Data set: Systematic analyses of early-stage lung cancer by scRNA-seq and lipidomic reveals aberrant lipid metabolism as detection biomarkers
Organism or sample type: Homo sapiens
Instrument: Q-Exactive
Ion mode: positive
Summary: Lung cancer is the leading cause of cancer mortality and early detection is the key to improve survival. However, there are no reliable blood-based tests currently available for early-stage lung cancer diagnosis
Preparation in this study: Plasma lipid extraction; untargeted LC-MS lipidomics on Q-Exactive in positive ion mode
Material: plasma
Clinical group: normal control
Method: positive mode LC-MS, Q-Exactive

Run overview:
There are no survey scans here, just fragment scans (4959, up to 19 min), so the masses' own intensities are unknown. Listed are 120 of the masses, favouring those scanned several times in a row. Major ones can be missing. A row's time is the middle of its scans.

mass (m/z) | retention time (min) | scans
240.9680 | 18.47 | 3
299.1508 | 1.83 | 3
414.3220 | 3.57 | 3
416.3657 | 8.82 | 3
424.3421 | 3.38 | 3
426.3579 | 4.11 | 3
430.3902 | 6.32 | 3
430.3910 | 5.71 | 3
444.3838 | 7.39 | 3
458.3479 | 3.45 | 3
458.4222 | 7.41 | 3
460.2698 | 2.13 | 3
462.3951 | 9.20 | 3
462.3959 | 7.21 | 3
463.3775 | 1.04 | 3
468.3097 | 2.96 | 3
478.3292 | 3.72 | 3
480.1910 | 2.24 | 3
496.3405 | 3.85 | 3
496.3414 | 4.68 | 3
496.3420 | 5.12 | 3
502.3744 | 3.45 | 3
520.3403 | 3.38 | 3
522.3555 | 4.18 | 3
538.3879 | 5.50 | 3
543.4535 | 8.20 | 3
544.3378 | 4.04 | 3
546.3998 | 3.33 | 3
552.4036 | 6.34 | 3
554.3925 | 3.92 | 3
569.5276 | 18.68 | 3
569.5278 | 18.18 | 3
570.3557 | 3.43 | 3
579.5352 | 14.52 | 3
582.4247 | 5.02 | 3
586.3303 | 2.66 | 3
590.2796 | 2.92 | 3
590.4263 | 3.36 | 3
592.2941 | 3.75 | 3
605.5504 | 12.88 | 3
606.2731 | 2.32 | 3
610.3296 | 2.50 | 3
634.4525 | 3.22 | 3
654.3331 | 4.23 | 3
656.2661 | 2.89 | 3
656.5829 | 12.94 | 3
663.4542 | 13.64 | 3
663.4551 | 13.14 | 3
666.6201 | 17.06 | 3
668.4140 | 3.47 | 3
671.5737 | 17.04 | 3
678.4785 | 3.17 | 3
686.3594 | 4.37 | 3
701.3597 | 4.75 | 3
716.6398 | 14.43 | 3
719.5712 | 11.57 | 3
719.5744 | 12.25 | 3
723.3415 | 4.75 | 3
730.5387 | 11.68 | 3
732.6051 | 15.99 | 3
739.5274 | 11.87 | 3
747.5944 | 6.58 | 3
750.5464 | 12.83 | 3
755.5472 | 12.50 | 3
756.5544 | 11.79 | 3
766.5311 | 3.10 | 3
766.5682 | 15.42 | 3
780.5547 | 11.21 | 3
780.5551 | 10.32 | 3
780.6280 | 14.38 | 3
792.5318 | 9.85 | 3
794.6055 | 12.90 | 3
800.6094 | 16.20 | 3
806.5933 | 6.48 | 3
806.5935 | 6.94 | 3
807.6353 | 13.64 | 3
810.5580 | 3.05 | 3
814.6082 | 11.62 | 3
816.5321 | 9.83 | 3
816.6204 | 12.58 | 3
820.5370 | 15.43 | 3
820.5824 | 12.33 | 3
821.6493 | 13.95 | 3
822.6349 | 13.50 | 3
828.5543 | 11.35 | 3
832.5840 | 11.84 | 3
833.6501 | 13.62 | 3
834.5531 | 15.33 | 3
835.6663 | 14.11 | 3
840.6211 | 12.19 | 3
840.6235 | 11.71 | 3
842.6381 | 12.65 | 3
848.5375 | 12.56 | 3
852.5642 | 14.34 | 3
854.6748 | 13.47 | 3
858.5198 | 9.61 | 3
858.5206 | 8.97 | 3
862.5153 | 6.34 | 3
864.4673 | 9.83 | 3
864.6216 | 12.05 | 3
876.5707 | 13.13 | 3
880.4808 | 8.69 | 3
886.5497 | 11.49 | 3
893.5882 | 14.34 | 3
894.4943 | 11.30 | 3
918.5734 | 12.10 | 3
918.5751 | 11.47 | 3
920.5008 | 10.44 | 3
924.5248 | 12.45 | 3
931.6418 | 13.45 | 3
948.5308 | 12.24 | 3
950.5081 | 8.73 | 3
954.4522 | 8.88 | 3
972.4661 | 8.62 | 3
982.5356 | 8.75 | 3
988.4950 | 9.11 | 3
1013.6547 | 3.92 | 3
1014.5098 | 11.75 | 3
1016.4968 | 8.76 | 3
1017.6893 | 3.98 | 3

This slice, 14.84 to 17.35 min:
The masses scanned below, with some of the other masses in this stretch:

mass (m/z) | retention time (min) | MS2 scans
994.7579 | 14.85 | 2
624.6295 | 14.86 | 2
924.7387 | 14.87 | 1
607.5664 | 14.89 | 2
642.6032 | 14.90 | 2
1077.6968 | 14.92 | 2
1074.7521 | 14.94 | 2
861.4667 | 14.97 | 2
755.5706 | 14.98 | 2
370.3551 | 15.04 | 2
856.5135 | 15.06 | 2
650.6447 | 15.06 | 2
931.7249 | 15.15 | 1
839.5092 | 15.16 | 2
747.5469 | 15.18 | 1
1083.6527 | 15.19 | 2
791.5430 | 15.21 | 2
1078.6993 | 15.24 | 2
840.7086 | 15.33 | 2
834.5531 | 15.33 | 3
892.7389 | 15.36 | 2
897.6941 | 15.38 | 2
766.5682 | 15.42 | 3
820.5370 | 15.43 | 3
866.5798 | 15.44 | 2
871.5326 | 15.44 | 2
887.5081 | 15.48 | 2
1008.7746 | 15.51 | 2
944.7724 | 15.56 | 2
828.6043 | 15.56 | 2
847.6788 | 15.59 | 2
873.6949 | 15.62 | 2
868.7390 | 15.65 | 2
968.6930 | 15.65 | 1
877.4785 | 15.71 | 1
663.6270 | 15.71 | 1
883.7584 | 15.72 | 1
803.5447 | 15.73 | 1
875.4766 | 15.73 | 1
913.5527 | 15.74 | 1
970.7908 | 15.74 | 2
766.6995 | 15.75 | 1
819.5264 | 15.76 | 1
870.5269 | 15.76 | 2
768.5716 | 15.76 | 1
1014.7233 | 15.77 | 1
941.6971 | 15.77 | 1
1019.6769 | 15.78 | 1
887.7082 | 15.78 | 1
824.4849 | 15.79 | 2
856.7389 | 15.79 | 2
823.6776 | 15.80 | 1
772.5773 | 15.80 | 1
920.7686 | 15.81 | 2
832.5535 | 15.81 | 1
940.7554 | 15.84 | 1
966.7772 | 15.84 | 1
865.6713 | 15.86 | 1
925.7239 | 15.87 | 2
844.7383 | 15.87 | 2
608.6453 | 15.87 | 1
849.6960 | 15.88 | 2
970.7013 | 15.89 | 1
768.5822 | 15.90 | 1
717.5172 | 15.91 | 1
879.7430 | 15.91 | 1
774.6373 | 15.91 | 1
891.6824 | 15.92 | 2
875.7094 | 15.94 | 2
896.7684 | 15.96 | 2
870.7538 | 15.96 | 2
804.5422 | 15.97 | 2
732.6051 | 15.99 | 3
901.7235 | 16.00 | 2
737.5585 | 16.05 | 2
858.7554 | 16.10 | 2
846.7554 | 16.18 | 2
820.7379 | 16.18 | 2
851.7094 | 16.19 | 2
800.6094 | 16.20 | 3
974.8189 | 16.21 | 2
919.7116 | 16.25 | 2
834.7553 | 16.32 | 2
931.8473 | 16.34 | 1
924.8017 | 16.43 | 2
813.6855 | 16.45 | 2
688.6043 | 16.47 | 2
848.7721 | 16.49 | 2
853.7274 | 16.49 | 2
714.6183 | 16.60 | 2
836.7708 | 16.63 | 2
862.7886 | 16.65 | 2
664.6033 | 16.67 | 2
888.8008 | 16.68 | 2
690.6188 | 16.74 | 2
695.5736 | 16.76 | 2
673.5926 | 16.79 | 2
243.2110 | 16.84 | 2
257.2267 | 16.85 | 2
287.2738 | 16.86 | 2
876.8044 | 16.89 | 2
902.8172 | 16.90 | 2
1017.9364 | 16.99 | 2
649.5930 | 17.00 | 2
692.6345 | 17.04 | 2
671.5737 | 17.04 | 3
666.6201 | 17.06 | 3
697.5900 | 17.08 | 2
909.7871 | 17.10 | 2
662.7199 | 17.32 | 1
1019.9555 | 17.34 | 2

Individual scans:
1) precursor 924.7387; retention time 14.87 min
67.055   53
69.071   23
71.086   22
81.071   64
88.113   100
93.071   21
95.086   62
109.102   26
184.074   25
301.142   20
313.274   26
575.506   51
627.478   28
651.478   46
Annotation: By mass alone: 109.102 C8H13+, 95.086 C7H11+, 93.071 C7H9+, 88.113 C5H14N+, 81.071 C6H9+, 71.086 C5H11+, 69.071 C5H9+, 67.055 C5H7+. No formula scored well. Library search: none.

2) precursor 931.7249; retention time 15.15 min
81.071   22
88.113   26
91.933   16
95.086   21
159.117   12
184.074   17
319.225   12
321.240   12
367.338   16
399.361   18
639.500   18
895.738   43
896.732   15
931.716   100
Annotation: By mass alone: 95.086 C7H11+, 88.113 C5H14N+, 81.071 C6H9+. No formula scored well. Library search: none.

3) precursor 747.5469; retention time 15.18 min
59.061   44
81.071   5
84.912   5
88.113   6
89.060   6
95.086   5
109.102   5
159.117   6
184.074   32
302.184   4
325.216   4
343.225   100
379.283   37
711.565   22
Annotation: By mass alone: 95.086 C7H11+, 89.060 C4H9O2+, 88.113 C5H14N+, 81.071 C6H9+, 59.061 C2H7N2+. No formula scored well. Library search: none.

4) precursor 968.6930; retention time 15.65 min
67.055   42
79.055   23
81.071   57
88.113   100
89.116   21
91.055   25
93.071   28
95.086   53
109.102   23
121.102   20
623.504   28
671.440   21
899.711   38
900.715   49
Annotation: By mass alone: 109.102 C8H13+, 95.086 C7H11+, 93.071 C7H9+, 91.055 C7H7+, 88.113 C5H14N+, 81.071 C6H9+, 79.055 C6H7+, 67.055 C5H7+. No formula scored well. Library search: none.

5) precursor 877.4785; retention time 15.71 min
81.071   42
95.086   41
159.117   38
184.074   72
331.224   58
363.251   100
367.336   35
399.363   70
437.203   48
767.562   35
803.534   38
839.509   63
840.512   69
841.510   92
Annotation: Neutral losses: HCl to 841.510. By mass alone: 95.086 C7H11+, 81.071 C6H9+. No formula scored well. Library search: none.

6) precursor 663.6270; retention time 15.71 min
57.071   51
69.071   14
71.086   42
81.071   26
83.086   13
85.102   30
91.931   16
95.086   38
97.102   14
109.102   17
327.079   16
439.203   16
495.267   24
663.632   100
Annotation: Best ion formula, uncertain: C43H83O4+.
Fragment ions:
57.071 C4H9+
69.071 C5H9+
71.086 C5H11+
81.071 C6H9+
83.086 C6H11+
85.102 C6H13+
95.086 C7H11+
97.102 C7H13+
109.102 C8H13+
663.632 C43H83O4+ (precursor)

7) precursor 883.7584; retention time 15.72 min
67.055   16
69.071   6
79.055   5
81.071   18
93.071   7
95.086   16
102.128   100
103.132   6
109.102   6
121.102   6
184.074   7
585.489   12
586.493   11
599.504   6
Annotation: By mass alone: 121.102 C9H13+, 109.102 C8H13+, 102.128 C6H16N+, 95.086 C7H11+, 93.071 C7H9+, 81.071 C6H9+, 79.055 C6H7+, 69.071 C5H9+, 67.055 C5H7+. No formula scored well. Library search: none.

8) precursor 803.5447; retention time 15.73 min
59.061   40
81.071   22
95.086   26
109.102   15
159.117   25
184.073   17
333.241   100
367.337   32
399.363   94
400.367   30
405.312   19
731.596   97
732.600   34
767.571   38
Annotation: Neutral losses: HCl to 767.571. By mass alone: 109.102 C8H13+, 95.086 C7H11+, 81.071 C6H9+, 59.061 C2H7N2+. No formula scored well. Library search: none.

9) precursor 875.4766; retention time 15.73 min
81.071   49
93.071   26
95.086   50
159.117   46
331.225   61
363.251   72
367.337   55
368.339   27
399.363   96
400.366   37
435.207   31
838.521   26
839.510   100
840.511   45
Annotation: By mass alone: 95.086 C7H11+, 93.071 C7H9+, 81.071 C6H9+. No formula scored well. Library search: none.

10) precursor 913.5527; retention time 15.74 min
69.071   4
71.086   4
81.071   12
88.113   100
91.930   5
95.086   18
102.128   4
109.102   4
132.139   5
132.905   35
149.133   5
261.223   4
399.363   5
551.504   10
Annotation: By mass alone: 132.139 C7H18NO+, 95.086 C7H11+, 88.113 C5H14N+, 81.071 C6H9+. No formula scored well. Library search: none.

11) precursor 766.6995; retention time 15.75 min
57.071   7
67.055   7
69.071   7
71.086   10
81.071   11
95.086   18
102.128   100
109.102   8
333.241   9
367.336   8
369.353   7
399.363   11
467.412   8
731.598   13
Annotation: Best ion formula, uncertain: C47H92NO6+. Likely class: Glycerolipids.
Fragment ions:
57.071 C4H9+
67.055 C5H7+
69.071 C5H9+
71.086 C5H11+
81.071 C6H9+
95.086 C7H11+
109.102 C8H13+
367.336 C27H43+
369.353 C27H45+
399.363 C28H47O+
467.412 C29H55O4+

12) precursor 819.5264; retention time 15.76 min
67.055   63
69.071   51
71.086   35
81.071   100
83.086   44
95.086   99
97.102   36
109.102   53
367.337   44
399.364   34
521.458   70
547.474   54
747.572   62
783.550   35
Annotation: Neutral losses: HCl to 783.550. By mass alone: 109.102 C8H13+, 97.102 C7H13+, 95.086 C7H11+, 83.086 C6H11+, 81.071 C6H9+, 71.086 C5H11+, 69.071 C5H9+, 67.055 C5H7+. No formula scored well. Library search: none.

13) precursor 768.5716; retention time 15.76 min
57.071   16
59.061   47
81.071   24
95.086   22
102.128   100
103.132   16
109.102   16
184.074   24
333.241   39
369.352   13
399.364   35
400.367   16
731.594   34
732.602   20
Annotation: Neutral losses: HCl to 732.602. By mass alone: 109.102 C8H13+, 102.128 C6H16N+, 95.086 C7H11+, 81.071 C6H9+, 59.061 C2H7N2+, 57.071 C4H9+. No formula scored well. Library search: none.

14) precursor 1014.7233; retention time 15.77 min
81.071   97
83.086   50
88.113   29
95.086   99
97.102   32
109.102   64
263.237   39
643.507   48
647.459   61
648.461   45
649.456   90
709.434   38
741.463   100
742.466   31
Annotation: By mass alone: 109.102 C8H13+, 97.102 C7H13+, 95.086 C7H11+, 88.113 C5H14N+, 83.086 C6H11+, 81.071 C6H9+. No formula scored well. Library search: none.

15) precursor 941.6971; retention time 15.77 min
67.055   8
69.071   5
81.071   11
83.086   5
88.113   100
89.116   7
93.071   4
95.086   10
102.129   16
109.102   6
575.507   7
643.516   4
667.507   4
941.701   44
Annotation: Best ion formula, uncertain: C59H98KO6+. This ion alone may not settle the call. Much of the strong signal is not assigned to this ion.

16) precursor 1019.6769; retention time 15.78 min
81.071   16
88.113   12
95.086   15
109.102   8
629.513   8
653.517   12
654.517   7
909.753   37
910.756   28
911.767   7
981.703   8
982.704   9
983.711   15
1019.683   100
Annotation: By mass alone: 109.102 C8H13+, 95.086 C7H11+, 88.113 C5H14N+, 81.071 C6H9+. No formula scored well. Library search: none.

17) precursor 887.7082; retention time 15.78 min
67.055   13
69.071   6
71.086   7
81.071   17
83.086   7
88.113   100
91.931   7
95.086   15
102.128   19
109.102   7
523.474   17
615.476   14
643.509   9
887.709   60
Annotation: Ion formula C56H96NaO6+; adduct and structure open. This ion alone may not settle the call.

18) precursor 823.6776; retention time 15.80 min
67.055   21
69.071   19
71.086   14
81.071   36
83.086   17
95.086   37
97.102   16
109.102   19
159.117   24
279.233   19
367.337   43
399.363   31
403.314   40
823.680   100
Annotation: Best ion formula, uncertain: C51H92NaO6+.
Fragment ions:
67.055 C5H7+
69.071 C5H9+
71.086 C5H11+
81.071 C6H9+
83.086 C6H11+
95.086 C7H11+
97.102 C7H13+
109.102 C8H13+
159.117 C12H15+
823.680 C51H92NaO6+ (precursor)

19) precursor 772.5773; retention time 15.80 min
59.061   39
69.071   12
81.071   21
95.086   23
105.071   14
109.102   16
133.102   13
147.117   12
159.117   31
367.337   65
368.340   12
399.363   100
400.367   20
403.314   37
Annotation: By mass alone: 109.102 C8H13+, 105.071 C8H9+, 95.086 C7H11+, 81.071 C6H9+, 69.071 C5H9+, 59.061 C2H7N2+. No formula scored well. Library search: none.

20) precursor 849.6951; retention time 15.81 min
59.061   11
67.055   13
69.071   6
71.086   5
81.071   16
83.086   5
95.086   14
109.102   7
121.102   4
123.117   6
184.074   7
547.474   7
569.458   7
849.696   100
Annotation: By mass alone: 123.117 C9H15+, 121.102 C9H13+, 109.102 C8H13+, 95.086 C7H11+, 83.086 C6H11+, 81.071 C6H9+, 71.086 C5H11+, 69.071 C5H9+, 67.055 C5H7+, 59.061 C2H7N2+. No formula scored well. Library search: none.

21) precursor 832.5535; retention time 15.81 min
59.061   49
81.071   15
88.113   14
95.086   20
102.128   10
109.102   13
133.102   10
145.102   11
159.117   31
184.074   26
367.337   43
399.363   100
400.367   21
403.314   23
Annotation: By mass alone: 109.102 C8H13+, 102.128 C6H16N+, 95.086 C7H11+, 88.113 C5H14N+, 81.071 C6H9+, 59.061 C2H7N2+. No formula scored well. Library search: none.

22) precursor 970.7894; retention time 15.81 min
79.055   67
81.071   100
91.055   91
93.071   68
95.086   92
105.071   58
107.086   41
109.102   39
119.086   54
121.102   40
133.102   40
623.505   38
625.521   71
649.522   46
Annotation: Best ion formula, uncertain: C63H104NO6+.
Fragment ions:
79.055 C6H7+
81.071 C6H9+
91.055 C7H7+
93.071 C7H9+
95.086 C7H11+
105.071 C8H9+
107.086 C8H11+
109.102 C8H13+
119.086 C9H11+
121.102 C9H13+
133.102 C10H13+
623.505 C41H67O4+
625.521 C41H69O4+
649.522 C43H69O4+

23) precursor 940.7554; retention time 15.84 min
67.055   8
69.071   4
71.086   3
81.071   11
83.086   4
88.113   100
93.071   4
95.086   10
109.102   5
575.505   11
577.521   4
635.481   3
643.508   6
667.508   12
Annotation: By mass alone: 109.102 C8H13+, 95.086 C7H11+, 88.113 C5H14N+, 81.071 C6H9+, 67.055 C5H7+. No formula scored well. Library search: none.

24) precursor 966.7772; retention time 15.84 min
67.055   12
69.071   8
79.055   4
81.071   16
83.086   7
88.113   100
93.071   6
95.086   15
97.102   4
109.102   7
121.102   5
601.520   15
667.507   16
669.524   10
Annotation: By mass alone: 121.102 C9H13+, 109.102 C8H13+, 95.086 C7H11+, 93.071 C7H9+, 88.113 C5H14N+, 83.086 C6H11+, 81.071 C6H9+, 69.071 C5H9+, 67.055 C5H7+. No formula scored well. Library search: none.

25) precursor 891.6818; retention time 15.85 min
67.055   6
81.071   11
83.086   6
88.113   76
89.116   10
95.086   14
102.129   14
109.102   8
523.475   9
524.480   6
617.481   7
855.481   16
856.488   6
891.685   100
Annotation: By mass alone: 109.102 C8H13+, 102.129 C6H16N+, 95.086 C7H11+, 88.113 C5H14N+, 83.086 C6H11+, 81.071 C6H9+, 67.055 C5H7+. No formula scored well. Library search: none.

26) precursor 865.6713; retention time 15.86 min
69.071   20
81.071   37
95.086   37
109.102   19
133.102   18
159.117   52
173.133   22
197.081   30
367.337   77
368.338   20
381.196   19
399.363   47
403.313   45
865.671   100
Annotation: Best ion formula, uncertain: C53H94KO6+. This ion alone may not settle the call.
Fragment ions:
69.071 C5H9+
81.071 C6H9+
95.086 C7H11+
109.102 C8H13+
133.102 C10H13+
159.117 C12H15+
173.133 C13H17+
197.081 C10H13O4+
367.337 C27H43+
399.363 C28H47O+
865.671 C53H94KO6+ (precursor)

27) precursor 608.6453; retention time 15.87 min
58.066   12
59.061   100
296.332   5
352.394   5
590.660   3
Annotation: By mass alone: 59.061 C2H7N2+, 58.066 C3H8N+. Tentative formulas, best first: C39H82N3O+, score 0.31. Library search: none.

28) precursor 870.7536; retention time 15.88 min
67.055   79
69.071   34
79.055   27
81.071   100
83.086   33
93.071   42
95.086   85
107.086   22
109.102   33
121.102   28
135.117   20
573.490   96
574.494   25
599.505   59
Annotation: Lipid: TG 52:5 (C55H96O6, [M+NH4]+).
Fragment ions:
67.055 C5H7+
69.071 C5H9+
79.055 C6H7+
81.071 C6H9+
83.086 C6H11+
93.071 C7H9+
95.086 C7H11+
107.086 C8H11+
109.102 C8H13+
121.102 C9H13+
135.117 C10H15+
573.490 C37H65O4+
599.505 C39H67O4+

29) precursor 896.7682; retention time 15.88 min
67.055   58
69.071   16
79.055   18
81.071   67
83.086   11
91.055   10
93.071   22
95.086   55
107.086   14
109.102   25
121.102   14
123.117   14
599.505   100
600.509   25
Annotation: [M+NH4]+ of TG 54:6, C57H98O6 (rule-based lipid annotation).
Fragment ions:
67.055 C5H7+
69.071 C5H9+
79.055 C6H7+
81.071 C6H9+
83.086 C6H11+
91.055 C7H7+
93.071 C7H9+
95.086 C7H11+
107.086 C8H11+
109.102 C8H13+
121.102 C9H13+
123.117 C9H15+
599.505 C39H67O4+

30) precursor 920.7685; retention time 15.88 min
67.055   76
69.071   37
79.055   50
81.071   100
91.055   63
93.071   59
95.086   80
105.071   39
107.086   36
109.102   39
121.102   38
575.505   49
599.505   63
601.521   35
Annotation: [M+NH4]+ of TG 56:8, C59H98O6 (rule-based lipid annotation).
Fragment ions:
67.055 C5H7+
69.071 C5H9+
79.055 C6H7+
81.071 C6H9+
91.055 C7H7+
93.071 C7H9+
95.086 C7H11+
105.071 C8H9+
107.086 C8H11+
109.102 C8H13+
121.102 C9H13+
575.505 C37H67O4+
599.505 C39H67O4+
601.521 C39H69O4+

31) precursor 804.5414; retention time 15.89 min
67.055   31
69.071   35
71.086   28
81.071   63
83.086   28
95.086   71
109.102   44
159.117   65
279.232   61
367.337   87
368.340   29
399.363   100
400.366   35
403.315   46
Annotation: By mass alone: 109.102 C8H13+, 95.086 C7H11+, 83.086 C6H11+, 81.071 C6H9+, 71.086 C5H11+, 69.071 C5H9+, 67.055 C5H7+. No formula scored well. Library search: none.

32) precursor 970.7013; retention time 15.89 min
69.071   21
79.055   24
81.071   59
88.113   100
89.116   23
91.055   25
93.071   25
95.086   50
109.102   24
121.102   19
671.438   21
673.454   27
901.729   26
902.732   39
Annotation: By mass alone: 121.102 C9H13+, 109.102 C8H13+, 95.086 C7H11+, 93.071 C7H9+, 91.055 C7H7+, 88.113 C5H14N+, 81.071 C6H9+, 79.055 C6H7+, 69.071 C5H9+. No formula scored well. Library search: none.

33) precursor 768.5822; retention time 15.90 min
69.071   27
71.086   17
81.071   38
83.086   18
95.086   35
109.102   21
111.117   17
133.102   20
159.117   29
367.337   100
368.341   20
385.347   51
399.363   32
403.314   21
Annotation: By mass alone: 111.117 C8H15+, 109.102 C8H13+, 95.086 C7H11+, 83.086 C6H11+, 81.071 C6H9+, 71.086 C5H11+, 69.071 C5H9+. No formula scored well. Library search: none.

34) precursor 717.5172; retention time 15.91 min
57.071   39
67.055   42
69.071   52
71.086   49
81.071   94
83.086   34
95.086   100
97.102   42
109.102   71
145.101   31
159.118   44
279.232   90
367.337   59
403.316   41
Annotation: By mass alone: 109.102 C8H13+, 97.102 C7H13+, 95.086 C7H11+, 83.086 C6H11+, 81.071 C6H9+, 71.086 C5H11+, 69.071 C5H9+, 67.055 C5H7+, 57.071 C4H9+. Tentative formulas, best first: C39H73O11+, score 0.11. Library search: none.

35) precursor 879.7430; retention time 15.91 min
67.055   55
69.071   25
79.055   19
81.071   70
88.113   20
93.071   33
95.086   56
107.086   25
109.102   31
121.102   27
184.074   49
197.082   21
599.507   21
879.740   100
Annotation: Comes out with scan 29, and together they fit one molecule, C57H98O6, as [M+NH4]+ there and [M+H]+ here. Going by this scan only: By mass alone: 121.102 C9H13+, 109.102 C8H13+, 107.086 C8H11+, 95.086 C7H11+, 93.071 C7H9+, 88.113 C5H14N+, 81.071 C6H9+, 79.055 C6H7+, 69.071 C5H9+, 67.055 C5H7+. No formula scored well. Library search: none.

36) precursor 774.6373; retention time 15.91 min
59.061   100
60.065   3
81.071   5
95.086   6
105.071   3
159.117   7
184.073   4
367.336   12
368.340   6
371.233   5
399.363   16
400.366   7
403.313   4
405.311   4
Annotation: By mass alone: 95.086 C7H11+, 81.071 C6H9+, 59.061 C2H7N2+. No formula scored well. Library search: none.

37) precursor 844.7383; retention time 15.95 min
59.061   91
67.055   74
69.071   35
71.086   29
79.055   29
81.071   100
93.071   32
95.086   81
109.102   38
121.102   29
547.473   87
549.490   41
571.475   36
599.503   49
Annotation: triacylglycerol; TG 50:4; C53H94O6; [M+NH4]+.
Fragment ions:
67.055 C5H7+
69.071 C5H9+
71.086 C5H11+
79.055 C6H7+
81.071 C6H9+
93.071 C7H9+
95.086 C7H11+
109.102 C8H13+
121.102 C9H13+
547.473 C35H63O4+
549.490 C35H65O4+
571.475 C37H63O4+
599.503 C39H67O4+

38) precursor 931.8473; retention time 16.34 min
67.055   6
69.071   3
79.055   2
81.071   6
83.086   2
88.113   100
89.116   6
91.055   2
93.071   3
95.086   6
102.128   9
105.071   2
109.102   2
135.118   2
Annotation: By mass alone: 102.128 C6H16N+, 95.086 C7H11+, 88.113 C5H14N+, 81.071 C6H9+, 67.055 C5H7+. No formula scored well. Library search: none.

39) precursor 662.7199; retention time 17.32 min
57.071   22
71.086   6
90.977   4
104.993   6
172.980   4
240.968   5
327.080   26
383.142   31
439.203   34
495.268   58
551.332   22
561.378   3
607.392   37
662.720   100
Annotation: By mass alone: 71.086 C5H11+, 57.071 C4H9+. No formula scored well. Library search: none.

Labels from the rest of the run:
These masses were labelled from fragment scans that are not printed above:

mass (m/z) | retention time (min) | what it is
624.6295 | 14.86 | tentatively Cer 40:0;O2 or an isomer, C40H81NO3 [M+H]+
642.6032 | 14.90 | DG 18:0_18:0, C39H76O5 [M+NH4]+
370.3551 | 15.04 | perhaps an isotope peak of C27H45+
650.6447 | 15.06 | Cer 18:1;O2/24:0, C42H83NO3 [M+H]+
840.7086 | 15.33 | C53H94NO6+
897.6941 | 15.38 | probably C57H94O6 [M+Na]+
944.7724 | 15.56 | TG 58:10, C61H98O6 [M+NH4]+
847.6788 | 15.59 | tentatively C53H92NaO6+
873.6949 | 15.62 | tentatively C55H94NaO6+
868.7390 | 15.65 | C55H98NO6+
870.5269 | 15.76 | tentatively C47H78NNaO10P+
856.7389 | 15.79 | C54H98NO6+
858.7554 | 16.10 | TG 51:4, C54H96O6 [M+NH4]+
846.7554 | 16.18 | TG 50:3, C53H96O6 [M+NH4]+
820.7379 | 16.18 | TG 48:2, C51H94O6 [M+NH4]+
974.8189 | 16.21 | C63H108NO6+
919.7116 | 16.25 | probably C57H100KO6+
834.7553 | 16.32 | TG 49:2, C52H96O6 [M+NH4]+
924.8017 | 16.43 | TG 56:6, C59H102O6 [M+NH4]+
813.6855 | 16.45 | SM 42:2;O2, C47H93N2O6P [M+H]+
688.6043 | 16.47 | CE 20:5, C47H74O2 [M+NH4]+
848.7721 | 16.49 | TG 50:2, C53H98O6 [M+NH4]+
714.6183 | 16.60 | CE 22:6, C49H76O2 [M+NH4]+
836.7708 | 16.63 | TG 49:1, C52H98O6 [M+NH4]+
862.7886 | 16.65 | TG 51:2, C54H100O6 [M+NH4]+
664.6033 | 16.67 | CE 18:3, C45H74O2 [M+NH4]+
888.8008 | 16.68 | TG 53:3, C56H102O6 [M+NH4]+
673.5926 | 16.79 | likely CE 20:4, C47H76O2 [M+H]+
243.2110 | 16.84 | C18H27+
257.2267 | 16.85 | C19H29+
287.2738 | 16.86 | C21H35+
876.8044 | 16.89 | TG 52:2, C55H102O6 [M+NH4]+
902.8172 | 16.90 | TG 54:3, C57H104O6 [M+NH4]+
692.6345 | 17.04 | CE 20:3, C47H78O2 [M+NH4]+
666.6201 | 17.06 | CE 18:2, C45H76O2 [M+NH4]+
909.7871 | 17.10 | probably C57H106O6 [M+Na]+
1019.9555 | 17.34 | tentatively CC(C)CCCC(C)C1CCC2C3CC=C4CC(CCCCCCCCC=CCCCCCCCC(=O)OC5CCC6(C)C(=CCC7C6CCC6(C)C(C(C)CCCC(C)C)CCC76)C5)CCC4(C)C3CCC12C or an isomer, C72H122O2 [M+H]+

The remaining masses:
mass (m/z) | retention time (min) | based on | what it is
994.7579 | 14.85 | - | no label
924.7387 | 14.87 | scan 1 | no label
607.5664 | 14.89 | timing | probably [M+H-H2O]+ of the molecule that gives 642.6032 (DG 18:0_18:0)
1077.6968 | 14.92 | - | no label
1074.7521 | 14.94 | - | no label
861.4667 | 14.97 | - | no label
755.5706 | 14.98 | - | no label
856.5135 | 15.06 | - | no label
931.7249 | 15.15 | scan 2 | no label
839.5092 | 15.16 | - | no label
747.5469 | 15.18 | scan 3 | no label
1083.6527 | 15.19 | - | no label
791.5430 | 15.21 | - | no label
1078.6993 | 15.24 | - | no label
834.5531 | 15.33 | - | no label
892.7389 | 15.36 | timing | probably [M+NH4]+ of the molecule that gives 897.6941 (C57H94O6)
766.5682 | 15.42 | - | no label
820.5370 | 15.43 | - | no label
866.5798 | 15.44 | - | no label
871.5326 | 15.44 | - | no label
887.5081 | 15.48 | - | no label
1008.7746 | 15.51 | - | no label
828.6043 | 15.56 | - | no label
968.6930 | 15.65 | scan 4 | no label
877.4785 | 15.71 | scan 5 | no label
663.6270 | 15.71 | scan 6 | tentatively C43H83O4+
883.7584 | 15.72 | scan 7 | no label
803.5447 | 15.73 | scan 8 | no label
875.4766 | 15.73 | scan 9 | no label
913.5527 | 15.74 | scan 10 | no label
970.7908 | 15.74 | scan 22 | tentatively C63H104NO6+
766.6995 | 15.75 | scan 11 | tentatively C47H92NO6+
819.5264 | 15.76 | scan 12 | no label
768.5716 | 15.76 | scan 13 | no label
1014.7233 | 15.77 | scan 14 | no label
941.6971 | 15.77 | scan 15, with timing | probably [M+K]+ of the molecule that gives 920.7686 (TG 56:8)
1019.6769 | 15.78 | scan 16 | no label
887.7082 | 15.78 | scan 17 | probably C56H96NaO6+
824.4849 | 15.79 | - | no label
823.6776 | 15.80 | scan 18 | tentatively C51H92NaO6+
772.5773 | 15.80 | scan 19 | no label
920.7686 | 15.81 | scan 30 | TG 56:8, C59H98O6 [M+NH4]+
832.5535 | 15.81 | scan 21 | no label
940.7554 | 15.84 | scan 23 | no label
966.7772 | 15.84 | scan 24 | no label
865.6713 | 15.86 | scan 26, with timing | probably [M+K]+ of the molecule that gives 844.7383 (TG 50:4)
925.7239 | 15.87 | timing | probably [M+Na]+ of the molecule that gives 920.7686 (TG 56:8)
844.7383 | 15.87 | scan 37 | TG 50:4, C53H94O6 [M+NH4]+
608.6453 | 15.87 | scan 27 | no label
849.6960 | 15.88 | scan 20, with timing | probably [M+Na]+ of the molecule that gives 844.7383 (TG 50:4)
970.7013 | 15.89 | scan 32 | no label
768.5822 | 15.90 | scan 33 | no label
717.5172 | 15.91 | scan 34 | no label
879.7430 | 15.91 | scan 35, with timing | probably [M+H]+ of the molecule that gives 896.7684 (TG 54:6)
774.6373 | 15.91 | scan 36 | no label
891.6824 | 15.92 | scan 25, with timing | probably [M+K]+ of the molecule that gives 870.7538 (TG 52:5)
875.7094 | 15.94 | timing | probably [M+Na]+ of the molecule that gives 870.7538 (TG 52:5)
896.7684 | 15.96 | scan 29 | TG 54:6, C57H98O6 [M+NH4]+
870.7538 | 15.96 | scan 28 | TG 52:5, C55H96O6 [M+NH4]+
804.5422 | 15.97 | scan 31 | no label
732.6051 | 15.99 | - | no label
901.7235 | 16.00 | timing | probably [M+Na]+ of the molecule that gives 896.7684 (TG 54:6)
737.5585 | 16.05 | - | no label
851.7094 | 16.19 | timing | probably [M+Na]+ of the molecule that gives 846.7554 (TG 50:3)
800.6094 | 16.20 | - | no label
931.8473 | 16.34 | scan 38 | no label
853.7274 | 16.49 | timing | probably [M+Na]+ of the molecule that gives 848.7721 (TG 50:2)
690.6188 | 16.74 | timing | probably [M+NH4]+ of the molecule that gives 673.5926 (likely CE 20:4)
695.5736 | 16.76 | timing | probably [M+Na]+ of the molecule that gives 673.5926 (likely CE 20:4)
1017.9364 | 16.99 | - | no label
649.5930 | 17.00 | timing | probably [M+H]+ of the molecule that gives 666.6201 (CE 18:2)
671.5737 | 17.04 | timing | probably [M+Na]+ of the molecule that gives 666.6201 (CE 18:2)
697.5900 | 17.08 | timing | probably [M+Na]+ of the molecule that gives 692.6345 (CE 20:3)
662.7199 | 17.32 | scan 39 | no label

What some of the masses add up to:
- At 14.90 min, 2 masses probably come from one molecule, DG 18:0_18:0 (C39H76O5): 642.6032 [M+NH4]+ and 607.5664 [M+H-H2O]+.
- At 15.38 min, 2 masses probably come from one molecule, C57H94O6: 897.6941 [M+Na]+ and 892.7389 [M+NH4]+.
- At 15.81 min, 3 masses probably come from one molecule, TG 56:8 (C59H98O6): 920.7686 [M+NH4]+, 925.7239 [M+Na]+ and 941.6971 [M+K]+.
- At 15.87 min, 3 masses probably come from one molecule, TG 50:4 (C53H94O6): 844.7383 [M+NH4]+, 849.6960 [M+Na]+ and 865.6713 [M+K]+.
- At 15.96 min, 3 masses probably come from one molecule, TG 54:6 (C57H98O6): 896.7684 [M+NH4]+, 879.7430 [M+H]+ and 901.7235 [M+Na]+.
- At 15.96 min, 3 masses probably come from one molecule, TG 52:5 (C55H96O6): 870.7538 [M+NH4]+, 875.7094 [M+Na]+ and 891.6824 [M+K]+.
- At 16.18 min, 2 masses probably come from one molecule, TG 50:3 (C53H96O6): 846.7554 [M+NH4]+ and 851.7094 [M+Na]+.
- At 16.49 min, 2 masses probably come from one molecule, TG 50:2 (C53H98O6): 848.7721 [M+NH4]+ and 853.7274 [M+Na]+.
- At 16.79 min, 3 masses probably come from one molecule, likely CE 20:4 (C47H76O2): 673.5926 [M+H]+, 695.5736 [M+Na]+ and 690.6188 [M+NH4]+.
- At 17.04 min, 2 masses probably come from one molecule, CE 20:3 (C47H78O2): 692.6345 [M+NH4]+ and 697.5900 [M+Na]+.
- At 17.06 min, 3 masses probably come from one molecule, CE 18:2 (C45H76O2): 666.6201 [M+NH4]+, 649.5930 [M+H]+ and 671.5737 [M+Na]+.